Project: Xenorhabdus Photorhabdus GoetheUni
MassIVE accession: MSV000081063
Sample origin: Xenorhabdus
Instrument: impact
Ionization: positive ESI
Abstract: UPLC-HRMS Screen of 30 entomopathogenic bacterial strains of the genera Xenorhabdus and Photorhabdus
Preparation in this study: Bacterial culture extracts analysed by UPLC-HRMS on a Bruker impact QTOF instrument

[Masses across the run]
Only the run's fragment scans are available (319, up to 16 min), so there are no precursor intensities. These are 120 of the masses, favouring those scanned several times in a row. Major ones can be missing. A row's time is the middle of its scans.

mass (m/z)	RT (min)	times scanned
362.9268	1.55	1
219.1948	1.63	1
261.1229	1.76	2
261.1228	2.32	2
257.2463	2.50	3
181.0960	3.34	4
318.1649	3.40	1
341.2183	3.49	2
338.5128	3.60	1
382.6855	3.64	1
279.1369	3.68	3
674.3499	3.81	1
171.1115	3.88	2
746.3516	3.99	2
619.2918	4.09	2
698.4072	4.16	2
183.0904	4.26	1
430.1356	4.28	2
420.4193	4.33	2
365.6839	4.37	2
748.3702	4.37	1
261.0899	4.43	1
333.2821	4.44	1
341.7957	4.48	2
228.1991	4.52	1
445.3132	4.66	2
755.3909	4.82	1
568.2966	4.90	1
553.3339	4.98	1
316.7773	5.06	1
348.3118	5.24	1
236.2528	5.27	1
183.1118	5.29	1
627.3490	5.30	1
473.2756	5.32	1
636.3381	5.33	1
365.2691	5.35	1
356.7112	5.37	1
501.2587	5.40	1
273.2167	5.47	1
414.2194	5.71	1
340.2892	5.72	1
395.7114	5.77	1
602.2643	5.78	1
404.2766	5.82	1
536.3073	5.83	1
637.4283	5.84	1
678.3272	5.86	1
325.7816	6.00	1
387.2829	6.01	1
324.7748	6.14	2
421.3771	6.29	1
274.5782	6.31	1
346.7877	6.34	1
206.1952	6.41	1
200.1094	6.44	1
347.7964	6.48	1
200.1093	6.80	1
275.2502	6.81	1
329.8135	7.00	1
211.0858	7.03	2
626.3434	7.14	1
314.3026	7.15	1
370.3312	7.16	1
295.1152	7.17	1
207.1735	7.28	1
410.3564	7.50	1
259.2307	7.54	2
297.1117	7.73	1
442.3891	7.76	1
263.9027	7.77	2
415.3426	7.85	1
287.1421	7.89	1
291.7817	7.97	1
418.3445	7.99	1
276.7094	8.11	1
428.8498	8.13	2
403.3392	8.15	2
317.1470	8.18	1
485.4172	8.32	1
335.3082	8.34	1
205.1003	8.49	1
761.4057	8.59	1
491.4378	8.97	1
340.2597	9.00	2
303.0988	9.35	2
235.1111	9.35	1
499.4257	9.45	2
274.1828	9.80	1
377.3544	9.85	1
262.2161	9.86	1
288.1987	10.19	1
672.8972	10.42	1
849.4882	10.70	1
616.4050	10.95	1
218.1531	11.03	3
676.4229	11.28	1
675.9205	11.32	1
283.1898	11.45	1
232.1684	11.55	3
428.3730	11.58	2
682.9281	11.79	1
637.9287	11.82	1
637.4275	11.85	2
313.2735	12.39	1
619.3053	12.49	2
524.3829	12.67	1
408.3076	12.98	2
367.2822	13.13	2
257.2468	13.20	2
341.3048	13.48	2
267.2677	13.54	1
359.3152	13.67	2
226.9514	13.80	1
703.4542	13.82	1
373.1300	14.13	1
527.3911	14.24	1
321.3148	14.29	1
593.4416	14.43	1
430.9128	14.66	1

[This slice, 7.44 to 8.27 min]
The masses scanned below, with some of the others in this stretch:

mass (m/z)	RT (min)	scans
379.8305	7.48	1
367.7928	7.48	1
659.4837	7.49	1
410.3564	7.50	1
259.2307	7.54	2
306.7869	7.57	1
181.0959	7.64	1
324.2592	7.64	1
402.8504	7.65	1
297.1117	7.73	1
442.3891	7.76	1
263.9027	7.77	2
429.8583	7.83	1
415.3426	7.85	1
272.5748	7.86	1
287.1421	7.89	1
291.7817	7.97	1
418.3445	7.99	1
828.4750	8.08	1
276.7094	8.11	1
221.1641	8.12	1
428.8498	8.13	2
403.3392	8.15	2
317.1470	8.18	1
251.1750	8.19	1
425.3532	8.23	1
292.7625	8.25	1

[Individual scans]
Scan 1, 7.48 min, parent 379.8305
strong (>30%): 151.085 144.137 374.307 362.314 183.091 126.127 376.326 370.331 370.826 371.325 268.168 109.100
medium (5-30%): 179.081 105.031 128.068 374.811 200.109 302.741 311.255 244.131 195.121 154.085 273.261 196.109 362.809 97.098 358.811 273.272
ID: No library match. Formula: undetermined. By mass alone: 126.127 C8H16N+, 97.098 C7H13+.

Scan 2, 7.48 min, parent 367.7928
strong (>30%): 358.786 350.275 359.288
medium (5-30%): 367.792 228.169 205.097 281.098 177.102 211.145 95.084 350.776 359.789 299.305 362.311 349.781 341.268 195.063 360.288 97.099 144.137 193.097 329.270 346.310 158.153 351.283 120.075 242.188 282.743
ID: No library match. Formula: undetermined. Mass differences fit H2O to 349.781. By mass alone: 97.099 C7H13+.

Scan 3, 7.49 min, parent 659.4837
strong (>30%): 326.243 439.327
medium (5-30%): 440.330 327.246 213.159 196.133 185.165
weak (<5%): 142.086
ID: Ion C36H63N6O5+, likely [M+H]+ of C36H62N6O5; structure open. Estimated probability 0.96.
Possible structures for C36H62N6O5 [M+H]+ (probability):
0.24 Rhabdopeptide M, CNC(C(=O)NC(C(=O)N(C)C(C(=O)N(C)C(C(=O)NC(C(=O)NCCc1ccccc1)C(C)C)C(C)C)C(C)C)C(C)C)C(C)C
0.04 Rhabdopeptide N, CNC(C(=O)NC(C(=O)N(C)C(C(=O)NC(C(=O)N(C)C(C(=O)NCCc1ccccc1)C(C)C)C(C)C)C(C)C)C(C)C)C(C)C
0.03 CC(C)C(N)C(=O)N(C)C(C(=O)N(C)C(C(=O)N(C)C(C(=O)NC(C(=O)NCCc1ccccc1)C(C)C)C(C)C)C(C)C)C(C)C (in silico)
0.69 something else
Peak formulas, by exact mass:
196.133 C11H18NO2+
185.165 C10H21N2O+
142.086 C7H12NO2+

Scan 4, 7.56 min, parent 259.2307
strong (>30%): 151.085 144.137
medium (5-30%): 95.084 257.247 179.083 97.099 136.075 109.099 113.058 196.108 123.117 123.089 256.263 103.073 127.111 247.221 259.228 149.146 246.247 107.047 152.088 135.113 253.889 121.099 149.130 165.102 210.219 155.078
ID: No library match. Formula: undetermined.

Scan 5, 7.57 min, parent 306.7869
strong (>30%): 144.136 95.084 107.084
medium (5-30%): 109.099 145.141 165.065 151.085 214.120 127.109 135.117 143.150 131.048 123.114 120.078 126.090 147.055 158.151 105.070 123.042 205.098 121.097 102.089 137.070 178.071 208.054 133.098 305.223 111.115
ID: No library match. Formula: undetermined.

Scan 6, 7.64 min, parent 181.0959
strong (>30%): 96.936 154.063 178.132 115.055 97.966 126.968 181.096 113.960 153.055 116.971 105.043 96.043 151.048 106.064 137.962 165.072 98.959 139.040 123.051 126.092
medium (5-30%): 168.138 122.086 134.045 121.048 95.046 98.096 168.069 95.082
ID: Best ion formula, uncertain: C9H13N2O2+. The call may need more than this one scan.

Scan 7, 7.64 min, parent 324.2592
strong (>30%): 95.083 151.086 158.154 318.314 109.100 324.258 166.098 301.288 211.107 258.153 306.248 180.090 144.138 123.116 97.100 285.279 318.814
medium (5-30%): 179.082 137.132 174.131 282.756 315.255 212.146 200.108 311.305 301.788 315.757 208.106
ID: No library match. Formula: undetermined. Mass differences fit H2O to 306.248. By mass alone: 123.116 C9H15+, 97.100 C7H13+.

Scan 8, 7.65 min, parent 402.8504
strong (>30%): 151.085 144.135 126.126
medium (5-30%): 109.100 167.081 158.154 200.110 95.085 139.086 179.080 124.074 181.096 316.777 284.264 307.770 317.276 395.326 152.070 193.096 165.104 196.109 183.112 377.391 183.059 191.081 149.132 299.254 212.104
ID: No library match. Formula: undetermined. By mass alone: 158.154 C9H20NO+, 149.132 C11H17+, 126.126 C8H16N+.

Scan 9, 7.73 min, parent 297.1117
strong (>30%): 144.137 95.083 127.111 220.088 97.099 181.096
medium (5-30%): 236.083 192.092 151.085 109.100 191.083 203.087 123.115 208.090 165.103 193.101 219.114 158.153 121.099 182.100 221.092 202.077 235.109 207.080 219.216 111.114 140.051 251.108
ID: The ion is C18H17O4+. A better scan would help confirm this.

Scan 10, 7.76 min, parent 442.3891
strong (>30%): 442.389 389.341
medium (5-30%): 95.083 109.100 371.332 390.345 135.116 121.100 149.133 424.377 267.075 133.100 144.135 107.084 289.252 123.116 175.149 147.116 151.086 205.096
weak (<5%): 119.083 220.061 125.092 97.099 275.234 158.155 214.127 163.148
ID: Ion C26H52NO4+; neutral C26H51NO4, RDBE 2; structure open.
Peak formulas, by exact mass:
442.389 C26H52NO4+ precursor
424.377 C26H50NO3+ (loss of H2O)
389.341 C26H45O2+ (loss of 2 H2O + NH3)
163.148 C12H19+
149.133 C11H17+
147.116 C11H15+
144.135 C8H18NO+
135.116 C10H15+
133.100 C10H13+
123.116 C9H15+
121.100 C9H13+
119.083 C9H11+
109.100 C8H13+
107.084 C8H11+
97.099 C7H13+
95.083 C7H11+

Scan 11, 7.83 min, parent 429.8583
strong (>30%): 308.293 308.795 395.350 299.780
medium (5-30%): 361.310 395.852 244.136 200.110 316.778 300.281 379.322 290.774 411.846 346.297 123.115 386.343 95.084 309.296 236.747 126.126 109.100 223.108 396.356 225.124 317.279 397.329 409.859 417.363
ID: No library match. Formula: undetermined. Mass differences fit H2O to 411.846. By mass alone: 126.126 C8H16N+.

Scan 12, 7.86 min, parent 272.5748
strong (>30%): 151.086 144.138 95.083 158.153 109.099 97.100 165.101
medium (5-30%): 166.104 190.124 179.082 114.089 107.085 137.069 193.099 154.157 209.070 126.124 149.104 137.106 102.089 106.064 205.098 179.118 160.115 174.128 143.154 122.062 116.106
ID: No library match. Formula: undetermined.

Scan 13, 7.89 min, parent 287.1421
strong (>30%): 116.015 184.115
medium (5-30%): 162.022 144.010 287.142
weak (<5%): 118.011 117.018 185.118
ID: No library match. Tentative formulas, best first: C13H23N2O3S+ 0.49.

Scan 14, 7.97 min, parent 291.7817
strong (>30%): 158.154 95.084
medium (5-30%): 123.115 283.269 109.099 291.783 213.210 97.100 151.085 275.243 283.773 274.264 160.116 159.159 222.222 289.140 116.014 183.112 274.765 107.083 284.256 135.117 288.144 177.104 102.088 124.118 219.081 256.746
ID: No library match. Formula: undetermined.

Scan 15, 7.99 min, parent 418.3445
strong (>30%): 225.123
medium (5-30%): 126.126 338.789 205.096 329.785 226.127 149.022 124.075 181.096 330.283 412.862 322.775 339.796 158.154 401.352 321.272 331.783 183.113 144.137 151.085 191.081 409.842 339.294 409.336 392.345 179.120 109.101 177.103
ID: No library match. Formula: undetermined. By mass alone: 126.126 C8H16N+, 109.101 C8H13+.

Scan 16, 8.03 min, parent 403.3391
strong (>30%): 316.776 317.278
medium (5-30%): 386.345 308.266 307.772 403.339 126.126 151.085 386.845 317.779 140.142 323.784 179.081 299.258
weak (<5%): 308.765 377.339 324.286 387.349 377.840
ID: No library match. Formula: undetermined. By mass alone: 140.142 C9H18N+, 126.126 C8H16N+.

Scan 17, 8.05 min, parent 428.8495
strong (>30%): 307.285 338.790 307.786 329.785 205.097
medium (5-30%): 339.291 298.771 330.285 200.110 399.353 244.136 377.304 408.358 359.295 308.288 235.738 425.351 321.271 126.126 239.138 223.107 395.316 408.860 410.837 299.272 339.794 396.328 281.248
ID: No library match. Formula: undetermined. By mass alone: 126.126 C8H16N+.

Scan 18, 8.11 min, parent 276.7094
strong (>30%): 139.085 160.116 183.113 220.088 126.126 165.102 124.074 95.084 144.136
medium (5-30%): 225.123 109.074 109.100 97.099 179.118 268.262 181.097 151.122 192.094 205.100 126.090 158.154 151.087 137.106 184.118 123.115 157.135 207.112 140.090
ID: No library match. Formula: undetermined.

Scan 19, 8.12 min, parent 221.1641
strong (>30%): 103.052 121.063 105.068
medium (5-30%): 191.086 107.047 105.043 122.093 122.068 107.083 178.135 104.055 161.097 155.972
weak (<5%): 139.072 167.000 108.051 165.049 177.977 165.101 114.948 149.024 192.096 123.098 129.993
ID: Best ion formula, uncertain: C13H21N2O+. Estimated probability 0.73.
Peak formulas, by exact mass:
121.063 C8H9O+
107.083 C8H11+
107.047 C7H7O+
105.068 C8H9+
105.043 C6H5N2+
103.052 C8H7+

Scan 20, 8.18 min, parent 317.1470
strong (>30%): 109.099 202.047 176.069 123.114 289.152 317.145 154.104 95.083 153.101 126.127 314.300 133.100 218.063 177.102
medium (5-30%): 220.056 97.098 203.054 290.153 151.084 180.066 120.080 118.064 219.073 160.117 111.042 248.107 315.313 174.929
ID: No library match. Tentative formulas, best first: C17H21N2O4+ 0.33. Mass differences fit CO to 289.152. By mass alone: 126.127 C8H16N+, 118.064 C8H8N+.

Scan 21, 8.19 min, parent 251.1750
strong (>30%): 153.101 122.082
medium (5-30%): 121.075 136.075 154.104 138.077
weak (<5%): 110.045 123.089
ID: Ion C14H23N2O2+, likely [M+H]+ of C14H22N2O2; structure open. Estimated probability 0.87.
Peak formulas, by exact mass:
153.101 C8H13N2O+ (loss of C6H10O)
136.075 C8H10NO+
123.089 C7H11N2+
121.075 C7H9N2+

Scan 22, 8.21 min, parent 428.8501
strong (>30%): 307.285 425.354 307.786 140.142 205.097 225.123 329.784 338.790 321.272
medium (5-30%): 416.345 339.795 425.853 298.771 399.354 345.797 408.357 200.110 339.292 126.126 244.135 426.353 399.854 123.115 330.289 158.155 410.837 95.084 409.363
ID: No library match. Formula: undetermined. By mass alone: 140.142 C9H18N+, 126.126 C8H16N+.

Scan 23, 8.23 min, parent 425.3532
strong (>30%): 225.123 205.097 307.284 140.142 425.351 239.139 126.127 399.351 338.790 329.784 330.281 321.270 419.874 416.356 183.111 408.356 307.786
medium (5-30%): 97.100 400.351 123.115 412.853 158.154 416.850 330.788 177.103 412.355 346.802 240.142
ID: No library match. Formula: undetermined. By mass alone: 140.142 C9H18N+, 126.127 C8H16N+, 97.100 C7H13+.

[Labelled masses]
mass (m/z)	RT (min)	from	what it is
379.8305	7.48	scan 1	unknown
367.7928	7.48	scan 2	unknown
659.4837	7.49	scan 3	probably C36H62N6O5 [M+H]+
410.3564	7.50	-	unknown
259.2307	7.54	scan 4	unknown
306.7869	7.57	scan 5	unknown
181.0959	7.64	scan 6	tentatively C9H13N2O2+
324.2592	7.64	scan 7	unknown
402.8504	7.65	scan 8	unknown
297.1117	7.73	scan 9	probably C18H17O4+
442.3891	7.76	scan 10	C26H52NO4+
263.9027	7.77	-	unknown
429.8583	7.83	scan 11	unknown
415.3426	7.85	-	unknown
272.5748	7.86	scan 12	unknown
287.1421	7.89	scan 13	unknown
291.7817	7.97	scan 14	unknown
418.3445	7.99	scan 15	unknown
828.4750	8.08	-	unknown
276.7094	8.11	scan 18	unknown
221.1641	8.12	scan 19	tentatively C13H21N2O+
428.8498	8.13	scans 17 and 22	unknown
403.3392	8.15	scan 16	unknown
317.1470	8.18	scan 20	unknown
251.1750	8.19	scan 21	probably C14H22N2O2 [M+H]+
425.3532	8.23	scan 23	unknown
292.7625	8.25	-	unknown